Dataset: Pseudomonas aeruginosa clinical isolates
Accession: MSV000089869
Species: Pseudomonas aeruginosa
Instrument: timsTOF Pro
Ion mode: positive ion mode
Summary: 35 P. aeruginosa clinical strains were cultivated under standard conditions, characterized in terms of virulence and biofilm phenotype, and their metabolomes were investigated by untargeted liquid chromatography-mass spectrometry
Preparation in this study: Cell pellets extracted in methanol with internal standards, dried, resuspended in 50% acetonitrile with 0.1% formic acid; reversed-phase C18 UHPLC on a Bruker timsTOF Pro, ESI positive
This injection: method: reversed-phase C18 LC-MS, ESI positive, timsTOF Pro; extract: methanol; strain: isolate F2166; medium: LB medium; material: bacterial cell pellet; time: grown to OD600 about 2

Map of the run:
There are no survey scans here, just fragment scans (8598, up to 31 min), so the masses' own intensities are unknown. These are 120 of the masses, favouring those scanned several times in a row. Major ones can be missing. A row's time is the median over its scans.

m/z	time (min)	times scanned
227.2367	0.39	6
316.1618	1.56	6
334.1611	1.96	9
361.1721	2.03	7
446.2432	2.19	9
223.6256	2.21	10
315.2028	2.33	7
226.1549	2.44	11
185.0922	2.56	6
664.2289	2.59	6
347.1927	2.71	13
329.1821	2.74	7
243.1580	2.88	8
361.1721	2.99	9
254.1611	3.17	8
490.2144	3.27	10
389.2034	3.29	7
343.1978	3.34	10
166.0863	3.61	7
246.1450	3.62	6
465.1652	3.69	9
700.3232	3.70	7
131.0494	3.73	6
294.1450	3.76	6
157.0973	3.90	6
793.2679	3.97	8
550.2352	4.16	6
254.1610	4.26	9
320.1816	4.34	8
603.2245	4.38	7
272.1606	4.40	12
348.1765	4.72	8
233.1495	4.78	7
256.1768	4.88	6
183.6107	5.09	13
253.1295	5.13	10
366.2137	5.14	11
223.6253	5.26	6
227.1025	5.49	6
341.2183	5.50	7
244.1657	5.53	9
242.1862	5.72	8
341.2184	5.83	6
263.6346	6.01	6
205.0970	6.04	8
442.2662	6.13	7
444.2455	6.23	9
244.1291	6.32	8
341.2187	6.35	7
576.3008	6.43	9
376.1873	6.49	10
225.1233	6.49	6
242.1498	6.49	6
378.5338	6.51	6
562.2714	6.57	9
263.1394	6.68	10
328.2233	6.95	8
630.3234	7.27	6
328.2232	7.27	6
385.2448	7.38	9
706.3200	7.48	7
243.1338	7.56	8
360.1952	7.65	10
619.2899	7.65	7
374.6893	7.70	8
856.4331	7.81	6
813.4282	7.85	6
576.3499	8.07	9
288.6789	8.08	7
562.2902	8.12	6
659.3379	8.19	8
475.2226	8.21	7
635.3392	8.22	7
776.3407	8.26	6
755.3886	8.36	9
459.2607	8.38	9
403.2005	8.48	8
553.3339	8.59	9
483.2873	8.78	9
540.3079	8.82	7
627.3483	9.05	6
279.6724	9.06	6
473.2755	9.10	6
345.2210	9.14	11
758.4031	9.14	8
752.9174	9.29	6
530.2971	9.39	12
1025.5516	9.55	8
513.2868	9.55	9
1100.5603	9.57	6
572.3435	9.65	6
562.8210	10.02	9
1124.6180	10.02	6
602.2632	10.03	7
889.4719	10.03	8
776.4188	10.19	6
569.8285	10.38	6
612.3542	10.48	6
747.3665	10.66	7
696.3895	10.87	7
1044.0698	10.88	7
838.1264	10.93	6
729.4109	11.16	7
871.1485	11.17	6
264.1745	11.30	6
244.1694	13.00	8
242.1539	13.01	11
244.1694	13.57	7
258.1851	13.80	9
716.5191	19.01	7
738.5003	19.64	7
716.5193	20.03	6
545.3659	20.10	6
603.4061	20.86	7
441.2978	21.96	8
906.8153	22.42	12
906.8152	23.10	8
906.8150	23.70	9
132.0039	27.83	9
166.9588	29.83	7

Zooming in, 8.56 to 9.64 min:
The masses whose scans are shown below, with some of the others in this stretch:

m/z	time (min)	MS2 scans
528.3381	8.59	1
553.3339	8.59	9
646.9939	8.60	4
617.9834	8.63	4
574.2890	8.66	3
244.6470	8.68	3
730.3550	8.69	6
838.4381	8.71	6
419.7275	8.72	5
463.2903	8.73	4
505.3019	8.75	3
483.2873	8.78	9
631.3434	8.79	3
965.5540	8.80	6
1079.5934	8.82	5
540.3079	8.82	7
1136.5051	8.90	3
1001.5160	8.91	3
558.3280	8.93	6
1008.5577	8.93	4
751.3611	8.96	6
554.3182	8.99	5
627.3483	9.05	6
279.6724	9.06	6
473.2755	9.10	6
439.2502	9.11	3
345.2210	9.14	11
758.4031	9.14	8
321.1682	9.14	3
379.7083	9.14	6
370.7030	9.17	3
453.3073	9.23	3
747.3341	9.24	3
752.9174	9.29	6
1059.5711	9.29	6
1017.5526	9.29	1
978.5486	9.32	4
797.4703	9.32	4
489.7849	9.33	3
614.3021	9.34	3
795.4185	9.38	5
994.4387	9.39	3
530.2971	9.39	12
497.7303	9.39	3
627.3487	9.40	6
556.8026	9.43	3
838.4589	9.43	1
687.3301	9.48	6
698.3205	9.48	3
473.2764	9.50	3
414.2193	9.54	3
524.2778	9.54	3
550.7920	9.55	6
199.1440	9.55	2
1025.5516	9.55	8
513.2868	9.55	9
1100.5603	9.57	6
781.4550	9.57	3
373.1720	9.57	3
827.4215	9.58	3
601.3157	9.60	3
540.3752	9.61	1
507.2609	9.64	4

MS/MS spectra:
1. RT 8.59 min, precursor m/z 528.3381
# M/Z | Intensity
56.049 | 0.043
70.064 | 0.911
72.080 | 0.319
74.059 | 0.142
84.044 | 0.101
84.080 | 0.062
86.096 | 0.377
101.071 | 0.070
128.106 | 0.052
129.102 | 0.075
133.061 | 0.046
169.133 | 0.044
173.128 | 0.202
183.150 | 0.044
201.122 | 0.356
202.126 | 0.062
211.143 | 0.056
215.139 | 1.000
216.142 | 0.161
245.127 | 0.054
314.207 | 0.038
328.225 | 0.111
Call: Likely formula C25H45N5O7 ([M+H]+, ion C25H46N5O7+). Likely class: Polypeptides.
Annotated peaks: 215.139: C10H19N2O3+; 183.150: C10H19N2O+; 173.128: C8H17N2O2+; 169.133: C9H17N2O+; 133.061: C4H9N2O3+; 129.102: C6H13N2O+; 128.106: C7H14NO+; 101.071: C4H9N2O+; 86.096: C5H12N+; 84.080: C5H10N+; 84.044: C4H6NO+; 74.059: C3H8NO+; 72.080: C4H10N+; 70.064: C4H8N+; 56.049: C3H6N+

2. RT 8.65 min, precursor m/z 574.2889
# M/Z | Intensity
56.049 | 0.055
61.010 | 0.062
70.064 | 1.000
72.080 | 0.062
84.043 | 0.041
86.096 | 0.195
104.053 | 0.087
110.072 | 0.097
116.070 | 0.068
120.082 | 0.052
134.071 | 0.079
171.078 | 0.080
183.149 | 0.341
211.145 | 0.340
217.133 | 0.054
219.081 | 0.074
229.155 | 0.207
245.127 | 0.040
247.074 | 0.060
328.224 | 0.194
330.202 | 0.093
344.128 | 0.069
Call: Likely formula C25H43N5O8S ([M+H]+, ion C25H44N5O8S+).
Annotated peaks: 344.128: C14H22N3O5S+; 330.202: C15H28N3O5+; 328.224: C16H30N3O4+; 247.074: C9H15N2O4S+; 229.155: C11H21N2O3+; 219.081: C16H11O+; 217.133: C13H17N2O+; 211.145: C11H19N2O2+; 183.149: C10H19N2O+; 134.071: C7H8N3+; 120.082: C8H10N+; 116.070: C5H10NO2+; 110.072: C5H8N3+; 104.053: C4H10NS+; 86.096: C5H12N+; 72.080: C4H10N+; 70.064: C4H8N+; 61.010: C2H5S+; 56.049: C3H6N+

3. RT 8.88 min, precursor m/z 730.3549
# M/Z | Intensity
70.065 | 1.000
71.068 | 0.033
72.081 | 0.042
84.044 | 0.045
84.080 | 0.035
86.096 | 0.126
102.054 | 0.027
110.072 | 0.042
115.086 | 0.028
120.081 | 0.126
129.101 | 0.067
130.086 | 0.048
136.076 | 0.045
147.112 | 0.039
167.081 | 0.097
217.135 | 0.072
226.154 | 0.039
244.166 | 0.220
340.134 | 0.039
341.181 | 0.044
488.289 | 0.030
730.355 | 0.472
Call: Ion formula C35H52N7O8S+; adduct and structure open. Likely class: Polypeptides.
Annotated peaks: 730.355: precursor; 244.166: C11H22N3O3+; 217.135: C13H17N2O+; 167.081: C8H11N2O2+; 136.076: C8H10NO+; 130.086: C6H12NO2+; 120.081: C8H10N+; 86.096: C5H12N+; 84.044: C4H6NO+; 72.081: C4H10N+; 70.065: C4H8N+

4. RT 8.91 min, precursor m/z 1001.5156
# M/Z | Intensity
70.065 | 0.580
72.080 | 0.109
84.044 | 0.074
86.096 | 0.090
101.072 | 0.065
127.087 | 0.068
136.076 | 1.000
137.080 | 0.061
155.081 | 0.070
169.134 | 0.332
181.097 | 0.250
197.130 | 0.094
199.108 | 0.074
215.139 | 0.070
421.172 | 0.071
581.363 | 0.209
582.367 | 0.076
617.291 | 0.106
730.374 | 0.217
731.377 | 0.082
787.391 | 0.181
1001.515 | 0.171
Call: Low-mass fragments fit 169.134 C9H17N2O+, 136.076 C8H10NO+, 127.087 C6H11N2O+, 101.072 C4H9N2O+, 86.096 C5H12N+, 84.044 C4H6NO+, 72.080 C4H10N+, 70.065 C4H8N+. No formula scored well. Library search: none.

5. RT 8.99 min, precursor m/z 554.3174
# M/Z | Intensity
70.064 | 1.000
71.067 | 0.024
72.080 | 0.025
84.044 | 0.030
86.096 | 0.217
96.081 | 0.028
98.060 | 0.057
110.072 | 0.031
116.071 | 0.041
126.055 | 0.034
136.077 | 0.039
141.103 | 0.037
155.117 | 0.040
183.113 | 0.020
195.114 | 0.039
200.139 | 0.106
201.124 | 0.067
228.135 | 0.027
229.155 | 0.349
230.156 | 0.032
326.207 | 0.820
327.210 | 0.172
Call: Likely formula C26H43N5O8 ([M+H]+, ion C26H44N5O8+). Likely class: Polypeptides.
Possible structures for C26H43N5O8 [M+H]+ (probability): CCC(C)C(NC(=O)C1CCCN1C(=O)C1CCCN1C(=O)C(NC(=O)C(N)CC(=O)O)C(C)CC)C(=O)O (in silico) (0.11); other (0.89)
Annotated peaks: 326.207: C16H28N3O4+; 229.155: C11H21N2O3+; 201.124: C9H17N2O3+; 200.139: C9H18N3O2+; 116.071: C5H10NO2+; 98.060: C5H8NO+; 86.096: C5H12N+; 70.064: C4H8N+

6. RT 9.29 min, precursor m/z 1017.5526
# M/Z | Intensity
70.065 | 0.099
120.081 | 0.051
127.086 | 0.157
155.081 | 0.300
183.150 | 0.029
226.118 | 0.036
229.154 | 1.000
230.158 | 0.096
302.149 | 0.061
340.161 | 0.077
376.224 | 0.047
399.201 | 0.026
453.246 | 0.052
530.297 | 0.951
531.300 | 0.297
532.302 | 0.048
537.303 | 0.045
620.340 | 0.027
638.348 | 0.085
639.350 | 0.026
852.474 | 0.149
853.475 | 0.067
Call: Low-mass fragments fit 120.081 C8H10N+, 70.065 C4H8N+. No formula scored well. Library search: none.

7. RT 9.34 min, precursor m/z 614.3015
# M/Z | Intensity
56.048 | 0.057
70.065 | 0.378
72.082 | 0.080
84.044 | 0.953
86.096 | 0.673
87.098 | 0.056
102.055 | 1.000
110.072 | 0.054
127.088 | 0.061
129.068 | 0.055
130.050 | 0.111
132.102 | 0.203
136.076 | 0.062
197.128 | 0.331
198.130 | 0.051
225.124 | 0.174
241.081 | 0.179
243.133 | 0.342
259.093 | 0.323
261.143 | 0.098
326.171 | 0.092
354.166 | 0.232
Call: Likely formula C27H43N5O11 ([M+H]+, ion C27H44N5O11+). Likely class: Polypeptides.
Possible structures for C27H43N5O11 [M+H]+ (probability): CC(C)CC(NC(=O)C(CCC(=O)O)NC(=O)C(CCC(=O)O)NC(=O)C(CC(C)C)NC(=O)C1CCC(=O)N1)C(=O)O (in silico) (0.11); CCC(C)C(NC(=O)C(CCC(=O)O)NC(=O)C(CCC(=O)O)NC(=O)C(NC(=O)C1CCC(=O)N1)C(C)CC)C(=O)O (in silico) (0.05); other (0.84)
Annotated peaks: 354.166: C16H24N3O6+; 326.171: C15H24N3O5+; 259.093: C10H15N2O6+; 243.133: C11H19N2O4+; 241.081: C10H13N2O5+; 225.124: C11H17N2O3+; 197.128: C10H17N2O2+; 136.076: C8H10NO+; 132.102: C6H14NO2+; 130.050: C5H8NO3+; 110.072: C5H8N3+; 102.055: C4H8NO2+; 86.096: C5H12N+; 84.044: C4H6NO+; 70.065: C4H8N+

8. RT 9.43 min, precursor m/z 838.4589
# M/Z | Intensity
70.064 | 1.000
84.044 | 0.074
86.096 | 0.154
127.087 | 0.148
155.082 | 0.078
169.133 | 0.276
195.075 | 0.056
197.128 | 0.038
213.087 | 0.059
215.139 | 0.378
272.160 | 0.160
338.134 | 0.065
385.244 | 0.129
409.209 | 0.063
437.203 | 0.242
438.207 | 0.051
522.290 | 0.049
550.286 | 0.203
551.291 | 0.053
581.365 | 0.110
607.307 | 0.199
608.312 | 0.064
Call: Low-mass fragments fit 155.082 C7H11N2O2+, 127.087 C6H11N2O+, 86.096 C5H12N+, 84.044 C4H6NO+, 70.064 C4H8N+. No formula scored well. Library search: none.

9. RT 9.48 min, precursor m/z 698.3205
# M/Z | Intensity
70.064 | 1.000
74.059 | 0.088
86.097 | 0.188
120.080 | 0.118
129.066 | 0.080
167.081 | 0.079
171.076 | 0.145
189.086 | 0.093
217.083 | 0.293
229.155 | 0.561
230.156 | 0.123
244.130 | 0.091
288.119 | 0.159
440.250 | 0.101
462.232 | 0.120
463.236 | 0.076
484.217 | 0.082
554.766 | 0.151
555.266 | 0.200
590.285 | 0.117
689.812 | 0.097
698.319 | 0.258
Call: C36H41FN9O5+ fits the precursor's mass; [M+H]+ of C36H40FN9O5. Structure not assigned.
Annotated peaks: 698.319: precursor; 590.285: C29H36N9O5+; 440.250: C29H31FN3+; 229.155: C11H21N2O3+; 217.083: C9H9N6O+; 171.076: C7H11N2O3+; 129.066: C5H9N2O2+; 120.080: C8H10N+; 86.097: C5H12N+; 74.059: C3H8NO+; 70.064: C4H8N+

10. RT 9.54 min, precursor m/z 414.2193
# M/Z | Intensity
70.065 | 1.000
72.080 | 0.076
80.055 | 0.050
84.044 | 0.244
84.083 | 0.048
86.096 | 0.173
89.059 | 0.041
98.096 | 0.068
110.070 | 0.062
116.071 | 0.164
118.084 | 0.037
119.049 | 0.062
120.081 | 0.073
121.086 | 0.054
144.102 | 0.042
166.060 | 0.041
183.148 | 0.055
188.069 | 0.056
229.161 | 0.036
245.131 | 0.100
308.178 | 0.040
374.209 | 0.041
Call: Low-mass fragments fit 121.086 C5H13O3+, 120.081 C8H10N+, 116.071 C5H10NO2+, 86.096 C5H12N+, 84.044 C4H6NO+, 70.065 C4H8N+. No formula scored well. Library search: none.

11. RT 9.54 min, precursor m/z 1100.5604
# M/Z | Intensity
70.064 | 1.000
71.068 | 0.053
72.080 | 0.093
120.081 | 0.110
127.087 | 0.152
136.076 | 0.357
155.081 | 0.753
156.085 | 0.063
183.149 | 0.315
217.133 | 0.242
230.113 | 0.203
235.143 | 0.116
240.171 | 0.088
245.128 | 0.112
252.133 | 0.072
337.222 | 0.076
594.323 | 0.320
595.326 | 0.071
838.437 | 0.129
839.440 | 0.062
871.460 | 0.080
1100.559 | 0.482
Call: Low-mass fragments fit 136.076 C8H10NO+, 127.087 C6H11N2O+, 120.081 C8H10N+, 72.080 C4H10N+, 70.064 C4H8N+. No formula scored well. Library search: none.

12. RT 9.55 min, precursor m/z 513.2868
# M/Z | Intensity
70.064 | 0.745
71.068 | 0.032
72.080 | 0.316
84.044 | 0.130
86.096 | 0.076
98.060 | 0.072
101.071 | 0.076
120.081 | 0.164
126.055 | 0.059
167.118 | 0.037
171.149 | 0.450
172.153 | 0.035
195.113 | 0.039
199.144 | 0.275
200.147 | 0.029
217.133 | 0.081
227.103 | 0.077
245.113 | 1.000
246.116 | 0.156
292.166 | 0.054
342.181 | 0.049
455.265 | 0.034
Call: Low-mass fragments fit 126.055 C6H8NO2+, 120.081 C8H10N+, 101.071 C4H9N2O+, 86.096 C5H12N+, 84.044 C4H6NO+, 72.080 C4H10N+, 70.064 C4H8N+. No formula scored well. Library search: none.

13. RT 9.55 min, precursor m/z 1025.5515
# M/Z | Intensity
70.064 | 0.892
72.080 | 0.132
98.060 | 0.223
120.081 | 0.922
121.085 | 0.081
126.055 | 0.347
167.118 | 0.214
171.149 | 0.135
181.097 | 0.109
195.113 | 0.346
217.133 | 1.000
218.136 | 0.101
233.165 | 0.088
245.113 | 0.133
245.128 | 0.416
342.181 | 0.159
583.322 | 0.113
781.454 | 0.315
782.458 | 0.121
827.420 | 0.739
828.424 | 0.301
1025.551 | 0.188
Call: Low-mass fragments fit 126.055 C6H8NO2+, 120.081 C8H10N+, 98.060 C5H8NO+, 70.064 C4H8N+. No formula scored well. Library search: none.

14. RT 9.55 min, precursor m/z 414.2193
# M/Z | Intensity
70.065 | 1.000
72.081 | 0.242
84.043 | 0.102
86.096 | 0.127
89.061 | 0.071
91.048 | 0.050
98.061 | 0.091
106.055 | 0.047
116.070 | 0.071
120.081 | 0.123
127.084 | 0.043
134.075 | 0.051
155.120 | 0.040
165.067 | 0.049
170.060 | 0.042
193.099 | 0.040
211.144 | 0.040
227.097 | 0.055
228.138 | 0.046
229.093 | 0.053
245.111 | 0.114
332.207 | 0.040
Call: Low-mass fragments fit 120.081 C8H10N+, 72.081 C4H10N+, 70.065 C4H8N+. No formula scored well. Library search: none.

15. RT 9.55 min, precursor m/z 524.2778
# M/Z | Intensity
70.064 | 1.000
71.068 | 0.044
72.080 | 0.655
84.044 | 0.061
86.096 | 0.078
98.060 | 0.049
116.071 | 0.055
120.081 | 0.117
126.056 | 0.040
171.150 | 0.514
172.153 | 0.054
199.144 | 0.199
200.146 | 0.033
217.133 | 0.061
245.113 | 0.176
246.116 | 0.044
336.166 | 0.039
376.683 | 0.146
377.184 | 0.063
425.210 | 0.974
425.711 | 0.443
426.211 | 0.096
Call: Low-mass fragments fit 171.150 C9H19N2O+, 120.081 C8H10N+, 116.071 C5H10NO2+, 86.096 C5H12N+, 84.044 C4H6NO+, 72.080 C4H10N+. No formula scored well. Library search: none.

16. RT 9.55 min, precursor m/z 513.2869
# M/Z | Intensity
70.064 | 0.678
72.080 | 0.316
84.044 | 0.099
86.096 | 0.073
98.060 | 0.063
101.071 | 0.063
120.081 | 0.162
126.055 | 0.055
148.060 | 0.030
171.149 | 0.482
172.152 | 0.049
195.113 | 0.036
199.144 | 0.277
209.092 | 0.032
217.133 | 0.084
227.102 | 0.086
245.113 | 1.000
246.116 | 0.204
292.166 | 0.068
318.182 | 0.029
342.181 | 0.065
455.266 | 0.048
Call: Low-mass fragments fit 126.055 C6H8NO2+, 120.081 C8H10N+, 101.071 C4H9N2O+, 86.096 C5H12N+, 84.044 C4H6NO+, 70.064 C4H8N+. No formula scored well. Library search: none.

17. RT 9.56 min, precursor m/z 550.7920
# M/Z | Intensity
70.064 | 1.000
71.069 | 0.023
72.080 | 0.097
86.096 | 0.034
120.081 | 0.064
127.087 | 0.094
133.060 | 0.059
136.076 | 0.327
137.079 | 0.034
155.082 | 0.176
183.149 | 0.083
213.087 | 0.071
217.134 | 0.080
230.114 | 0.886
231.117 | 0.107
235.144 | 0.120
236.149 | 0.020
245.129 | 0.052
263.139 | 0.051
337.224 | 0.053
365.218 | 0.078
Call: Low-mass fragments fit 155.082 C7H11N2O2+, 136.076 C8H10NO+, 120.081 C8H10N+, 72.080 C4H10N+, 70.064 C4H8N+. No formula scored well. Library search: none.

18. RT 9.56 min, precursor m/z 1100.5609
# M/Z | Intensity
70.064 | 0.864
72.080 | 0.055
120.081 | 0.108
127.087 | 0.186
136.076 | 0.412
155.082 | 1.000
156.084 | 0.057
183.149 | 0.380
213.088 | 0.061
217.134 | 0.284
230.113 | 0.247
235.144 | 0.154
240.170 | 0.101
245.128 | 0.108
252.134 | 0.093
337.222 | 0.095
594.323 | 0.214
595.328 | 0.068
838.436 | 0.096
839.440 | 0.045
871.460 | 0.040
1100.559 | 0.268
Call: Low-mass fragments fit 155.082 C7H11N2O2+, 127.087 C6H11N2O+, 120.081 C8H10N+, 72.080 C4H10N+, 70.064 C4H8N+. No formula scored well. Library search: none.

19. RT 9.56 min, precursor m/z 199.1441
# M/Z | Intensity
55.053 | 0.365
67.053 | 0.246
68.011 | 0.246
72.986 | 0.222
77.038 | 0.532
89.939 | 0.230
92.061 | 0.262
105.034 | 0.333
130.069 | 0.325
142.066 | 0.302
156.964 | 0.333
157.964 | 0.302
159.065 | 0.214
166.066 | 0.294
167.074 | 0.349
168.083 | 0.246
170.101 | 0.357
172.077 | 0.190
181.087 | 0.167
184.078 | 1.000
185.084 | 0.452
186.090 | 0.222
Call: Best ion formula, uncertain: C10H19N2O2+. Some main peaks are unassigned, so the spectrum may be mixed.

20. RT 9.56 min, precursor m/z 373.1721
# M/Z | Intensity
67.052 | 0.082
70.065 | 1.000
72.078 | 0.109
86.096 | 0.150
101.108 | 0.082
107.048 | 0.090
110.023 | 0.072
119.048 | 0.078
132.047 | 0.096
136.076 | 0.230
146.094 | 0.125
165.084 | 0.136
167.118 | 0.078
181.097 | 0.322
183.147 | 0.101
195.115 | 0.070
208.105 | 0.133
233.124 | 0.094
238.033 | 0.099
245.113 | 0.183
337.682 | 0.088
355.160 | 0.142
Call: Low-mass fragments fit 167.118 C9H15N2O+, 110.023 C5H4NO2+, 101.108 C5H13N2+, 70.065 C4H8N+. No formula scored well. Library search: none.

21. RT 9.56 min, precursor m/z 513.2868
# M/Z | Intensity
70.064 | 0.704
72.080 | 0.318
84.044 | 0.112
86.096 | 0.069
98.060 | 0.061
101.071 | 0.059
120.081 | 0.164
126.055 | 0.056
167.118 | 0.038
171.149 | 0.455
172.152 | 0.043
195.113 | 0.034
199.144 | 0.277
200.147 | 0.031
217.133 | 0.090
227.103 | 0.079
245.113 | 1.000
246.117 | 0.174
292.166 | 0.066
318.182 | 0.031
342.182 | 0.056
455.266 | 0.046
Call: Low-mass fragments fit 126.055 C6H8NO2+, 120.081 C8H10N+, 101.071 C4H9N2O+, 98.060 C5H8NO+, 86.096 C5H12N+, 84.044 C4H6NO+. No formula scored well. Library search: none.

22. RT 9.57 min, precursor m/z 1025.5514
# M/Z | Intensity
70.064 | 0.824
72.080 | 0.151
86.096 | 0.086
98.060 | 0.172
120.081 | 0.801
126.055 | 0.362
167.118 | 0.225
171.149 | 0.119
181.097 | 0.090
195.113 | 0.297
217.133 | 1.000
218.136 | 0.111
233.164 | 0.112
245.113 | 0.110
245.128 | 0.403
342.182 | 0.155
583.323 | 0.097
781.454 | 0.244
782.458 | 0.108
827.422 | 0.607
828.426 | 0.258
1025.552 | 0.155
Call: Low-mass fragments fit 167.118 C9H15N2O+, 126.055 C6H8NO2+, 120.081 C8H10N+, 98.060 C5H8NO+, 72.080 C4H10N+, 70.064 C4H8N+. No formula scored well. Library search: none.

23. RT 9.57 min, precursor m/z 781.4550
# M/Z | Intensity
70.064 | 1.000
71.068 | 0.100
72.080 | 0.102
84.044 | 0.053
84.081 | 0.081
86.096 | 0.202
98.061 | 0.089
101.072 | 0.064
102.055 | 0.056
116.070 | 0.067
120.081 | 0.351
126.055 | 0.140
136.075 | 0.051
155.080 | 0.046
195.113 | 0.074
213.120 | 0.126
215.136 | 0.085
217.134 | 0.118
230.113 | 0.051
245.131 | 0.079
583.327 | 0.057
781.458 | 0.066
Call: Low-mass fragments fit 126.055 C6H8NO2+, 120.081 C8H10N+, 116.070 C5H10NO2+, 102.055 C4H8NO2+, 101.072 C4H9N2O+, 98.061 C5H8NO+, 86.096 C5H12N+, 84.081 C5H10N+, 84.044 C4H6NO+, 72.080 C4H10N+, 70.064 C4H8N+. No formula scored well. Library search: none.

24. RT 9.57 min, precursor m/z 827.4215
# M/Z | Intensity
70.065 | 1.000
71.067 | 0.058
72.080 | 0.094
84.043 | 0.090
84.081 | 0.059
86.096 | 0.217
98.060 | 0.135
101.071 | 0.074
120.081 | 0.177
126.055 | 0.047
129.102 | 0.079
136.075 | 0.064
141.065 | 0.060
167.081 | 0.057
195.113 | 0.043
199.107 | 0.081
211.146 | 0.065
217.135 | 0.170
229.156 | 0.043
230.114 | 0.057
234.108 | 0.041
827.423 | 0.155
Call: Low-mass fragments fit 141.065 C6H9N2O2+, 120.081 C8H10N+, 101.071 C4H9N2O+, 98.060 C5H8NO+, 86.096 C5H12N+, 84.081 C5H10N+, 72.080 C4H10N+, 70.065 C4H8N+. No formula scored well. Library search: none.

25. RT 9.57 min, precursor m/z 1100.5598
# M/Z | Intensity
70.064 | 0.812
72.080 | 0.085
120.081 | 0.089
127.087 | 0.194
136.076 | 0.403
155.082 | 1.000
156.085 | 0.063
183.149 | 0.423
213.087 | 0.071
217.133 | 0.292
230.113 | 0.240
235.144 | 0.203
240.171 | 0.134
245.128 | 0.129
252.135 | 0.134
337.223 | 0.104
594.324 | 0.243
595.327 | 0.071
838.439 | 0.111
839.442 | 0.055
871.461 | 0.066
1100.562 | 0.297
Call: Low-mass fragments fit 155.082 C7H11N2O2+, 136.076 C8H10NO+, 127.087 C6H11N2O+, 120.081 C8H10N+, 72.080 C4H10N+, 70.064 C4H8N+. No formula scored well. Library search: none.

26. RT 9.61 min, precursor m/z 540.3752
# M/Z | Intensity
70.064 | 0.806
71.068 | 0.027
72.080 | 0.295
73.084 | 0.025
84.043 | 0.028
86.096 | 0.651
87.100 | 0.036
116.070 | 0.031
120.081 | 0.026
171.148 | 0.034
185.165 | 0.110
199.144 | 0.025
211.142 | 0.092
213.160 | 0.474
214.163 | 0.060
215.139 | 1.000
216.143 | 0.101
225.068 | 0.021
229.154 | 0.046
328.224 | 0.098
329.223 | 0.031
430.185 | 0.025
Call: Likely formula C27H49N5O6 ([M+H]+, ion C27H50N5O6+).
Annotated peaks: 328.224: C16H30N3O4+; 215.139: C10H19N2O3+; 213.160: C11H21N2O2+; 185.165: C10H21N2O+; 86.096: C5H12N+; 72.080: C4H10N+; 70.064: C4H8N+

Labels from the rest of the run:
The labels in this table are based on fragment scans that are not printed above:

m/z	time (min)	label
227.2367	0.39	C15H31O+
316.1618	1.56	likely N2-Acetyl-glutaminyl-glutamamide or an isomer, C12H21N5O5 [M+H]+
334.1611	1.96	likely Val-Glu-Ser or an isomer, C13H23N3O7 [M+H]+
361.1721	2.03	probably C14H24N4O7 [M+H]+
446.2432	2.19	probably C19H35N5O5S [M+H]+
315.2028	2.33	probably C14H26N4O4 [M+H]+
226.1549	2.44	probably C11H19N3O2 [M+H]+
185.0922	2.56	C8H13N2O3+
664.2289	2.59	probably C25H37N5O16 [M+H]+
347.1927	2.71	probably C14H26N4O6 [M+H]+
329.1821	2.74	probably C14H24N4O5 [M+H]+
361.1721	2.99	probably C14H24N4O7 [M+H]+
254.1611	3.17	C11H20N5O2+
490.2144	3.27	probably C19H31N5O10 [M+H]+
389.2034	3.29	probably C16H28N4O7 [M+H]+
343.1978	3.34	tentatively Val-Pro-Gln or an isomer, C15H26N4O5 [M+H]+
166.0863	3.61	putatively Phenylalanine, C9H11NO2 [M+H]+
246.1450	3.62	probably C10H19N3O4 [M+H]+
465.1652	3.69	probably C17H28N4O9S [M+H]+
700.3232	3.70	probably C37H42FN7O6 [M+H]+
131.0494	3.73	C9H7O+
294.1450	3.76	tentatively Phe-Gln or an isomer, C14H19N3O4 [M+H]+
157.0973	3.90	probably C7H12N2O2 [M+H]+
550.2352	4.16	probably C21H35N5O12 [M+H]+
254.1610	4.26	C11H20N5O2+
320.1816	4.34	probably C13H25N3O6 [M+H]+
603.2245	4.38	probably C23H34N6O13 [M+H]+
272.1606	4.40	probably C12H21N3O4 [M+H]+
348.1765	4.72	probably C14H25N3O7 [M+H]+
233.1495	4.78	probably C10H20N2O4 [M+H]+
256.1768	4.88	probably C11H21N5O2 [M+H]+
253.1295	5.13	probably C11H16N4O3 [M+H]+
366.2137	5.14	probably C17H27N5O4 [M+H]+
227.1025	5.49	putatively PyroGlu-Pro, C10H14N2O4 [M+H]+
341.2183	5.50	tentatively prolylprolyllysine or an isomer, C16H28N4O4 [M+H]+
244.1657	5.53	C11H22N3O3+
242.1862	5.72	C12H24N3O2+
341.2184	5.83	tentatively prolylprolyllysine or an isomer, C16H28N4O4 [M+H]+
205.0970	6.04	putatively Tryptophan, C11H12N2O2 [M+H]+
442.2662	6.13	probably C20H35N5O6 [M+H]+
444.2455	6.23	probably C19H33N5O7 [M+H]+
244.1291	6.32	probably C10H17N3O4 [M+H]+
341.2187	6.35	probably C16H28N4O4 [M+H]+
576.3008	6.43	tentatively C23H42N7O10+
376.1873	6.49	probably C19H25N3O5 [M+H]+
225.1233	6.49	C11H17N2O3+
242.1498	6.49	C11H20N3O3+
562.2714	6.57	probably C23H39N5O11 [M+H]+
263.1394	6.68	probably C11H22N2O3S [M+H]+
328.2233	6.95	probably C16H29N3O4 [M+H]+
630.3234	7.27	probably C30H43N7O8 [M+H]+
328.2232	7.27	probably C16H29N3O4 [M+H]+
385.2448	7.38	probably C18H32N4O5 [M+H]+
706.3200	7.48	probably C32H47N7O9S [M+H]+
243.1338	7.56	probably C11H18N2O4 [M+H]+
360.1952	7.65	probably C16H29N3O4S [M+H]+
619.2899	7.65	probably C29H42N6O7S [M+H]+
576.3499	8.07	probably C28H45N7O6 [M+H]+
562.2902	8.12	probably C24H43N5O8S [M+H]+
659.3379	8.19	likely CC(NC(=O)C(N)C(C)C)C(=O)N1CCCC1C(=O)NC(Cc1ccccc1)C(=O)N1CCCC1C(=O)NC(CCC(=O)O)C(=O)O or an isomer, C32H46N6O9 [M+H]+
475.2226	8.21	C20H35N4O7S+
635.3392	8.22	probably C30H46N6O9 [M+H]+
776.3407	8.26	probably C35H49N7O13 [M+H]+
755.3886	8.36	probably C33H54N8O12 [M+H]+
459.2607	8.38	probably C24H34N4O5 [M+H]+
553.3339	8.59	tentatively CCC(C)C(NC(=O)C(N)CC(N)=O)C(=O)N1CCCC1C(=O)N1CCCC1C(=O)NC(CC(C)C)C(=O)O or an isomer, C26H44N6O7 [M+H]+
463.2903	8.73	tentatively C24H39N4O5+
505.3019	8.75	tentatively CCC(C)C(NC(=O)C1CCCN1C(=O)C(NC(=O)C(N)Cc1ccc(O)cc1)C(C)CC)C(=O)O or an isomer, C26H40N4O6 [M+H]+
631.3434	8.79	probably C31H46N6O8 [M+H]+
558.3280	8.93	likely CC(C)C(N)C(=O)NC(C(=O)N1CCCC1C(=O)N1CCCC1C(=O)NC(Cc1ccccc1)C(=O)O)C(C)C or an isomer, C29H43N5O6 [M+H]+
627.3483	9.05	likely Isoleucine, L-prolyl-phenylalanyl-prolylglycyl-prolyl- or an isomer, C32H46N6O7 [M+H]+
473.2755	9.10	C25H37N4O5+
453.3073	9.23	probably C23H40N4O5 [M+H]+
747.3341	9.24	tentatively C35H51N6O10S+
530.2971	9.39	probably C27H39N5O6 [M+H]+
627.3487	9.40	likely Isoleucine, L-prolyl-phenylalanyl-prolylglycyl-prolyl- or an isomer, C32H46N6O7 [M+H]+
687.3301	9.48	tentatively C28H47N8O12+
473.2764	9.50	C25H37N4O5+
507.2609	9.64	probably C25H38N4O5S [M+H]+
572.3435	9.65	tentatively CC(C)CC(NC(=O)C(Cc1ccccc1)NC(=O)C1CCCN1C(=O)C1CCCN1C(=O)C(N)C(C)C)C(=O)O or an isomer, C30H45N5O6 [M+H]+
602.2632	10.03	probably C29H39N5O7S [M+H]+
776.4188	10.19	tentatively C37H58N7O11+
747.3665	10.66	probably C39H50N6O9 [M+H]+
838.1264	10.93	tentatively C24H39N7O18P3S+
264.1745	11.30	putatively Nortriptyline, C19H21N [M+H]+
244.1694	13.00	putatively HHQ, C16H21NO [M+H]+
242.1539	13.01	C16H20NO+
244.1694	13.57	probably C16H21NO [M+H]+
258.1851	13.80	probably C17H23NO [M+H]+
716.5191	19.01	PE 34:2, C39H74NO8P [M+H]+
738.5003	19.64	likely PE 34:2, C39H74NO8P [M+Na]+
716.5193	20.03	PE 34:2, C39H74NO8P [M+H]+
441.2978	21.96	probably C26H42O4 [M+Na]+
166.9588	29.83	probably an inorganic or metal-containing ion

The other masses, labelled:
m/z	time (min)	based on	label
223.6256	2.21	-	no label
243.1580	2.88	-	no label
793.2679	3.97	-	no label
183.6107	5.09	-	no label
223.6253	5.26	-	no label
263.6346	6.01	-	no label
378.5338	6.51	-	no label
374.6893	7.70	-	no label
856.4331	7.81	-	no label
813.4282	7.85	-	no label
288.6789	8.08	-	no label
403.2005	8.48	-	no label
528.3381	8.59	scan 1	probably C25H45N5O7 [M+H]+
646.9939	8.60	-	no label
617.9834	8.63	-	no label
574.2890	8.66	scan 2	probably C25H43N5O8S [M+H]+
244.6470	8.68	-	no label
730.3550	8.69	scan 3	C35H52N7O8S+
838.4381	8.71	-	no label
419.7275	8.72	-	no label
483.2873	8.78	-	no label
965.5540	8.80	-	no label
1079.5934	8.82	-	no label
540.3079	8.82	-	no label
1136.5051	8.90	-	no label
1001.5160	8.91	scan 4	no label
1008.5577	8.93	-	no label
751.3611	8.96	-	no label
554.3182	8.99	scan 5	probably C26H43N5O8 [M+H]+
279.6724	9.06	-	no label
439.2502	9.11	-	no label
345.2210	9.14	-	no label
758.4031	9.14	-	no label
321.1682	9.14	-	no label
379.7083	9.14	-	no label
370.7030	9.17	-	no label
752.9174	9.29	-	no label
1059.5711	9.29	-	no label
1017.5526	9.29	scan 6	no label
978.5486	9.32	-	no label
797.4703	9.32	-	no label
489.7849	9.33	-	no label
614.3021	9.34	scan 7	probably C27H43N5O11 [M+H]+
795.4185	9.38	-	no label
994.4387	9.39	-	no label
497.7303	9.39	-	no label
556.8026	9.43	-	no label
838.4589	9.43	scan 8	no label
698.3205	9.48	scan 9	probably C36H40FN9O5 [M+H]+
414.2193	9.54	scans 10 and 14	no label
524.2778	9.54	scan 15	no label
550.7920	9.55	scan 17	no label
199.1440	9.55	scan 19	tentatively C10H19N2O2+ (the spectrum may be mixed)
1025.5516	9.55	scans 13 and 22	no label
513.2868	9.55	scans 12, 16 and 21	no label
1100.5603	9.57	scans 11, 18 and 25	no label
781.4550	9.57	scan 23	no label
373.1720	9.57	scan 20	no label
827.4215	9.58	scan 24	no label
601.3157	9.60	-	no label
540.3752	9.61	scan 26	probably C27H49N5O6 [M+H]+
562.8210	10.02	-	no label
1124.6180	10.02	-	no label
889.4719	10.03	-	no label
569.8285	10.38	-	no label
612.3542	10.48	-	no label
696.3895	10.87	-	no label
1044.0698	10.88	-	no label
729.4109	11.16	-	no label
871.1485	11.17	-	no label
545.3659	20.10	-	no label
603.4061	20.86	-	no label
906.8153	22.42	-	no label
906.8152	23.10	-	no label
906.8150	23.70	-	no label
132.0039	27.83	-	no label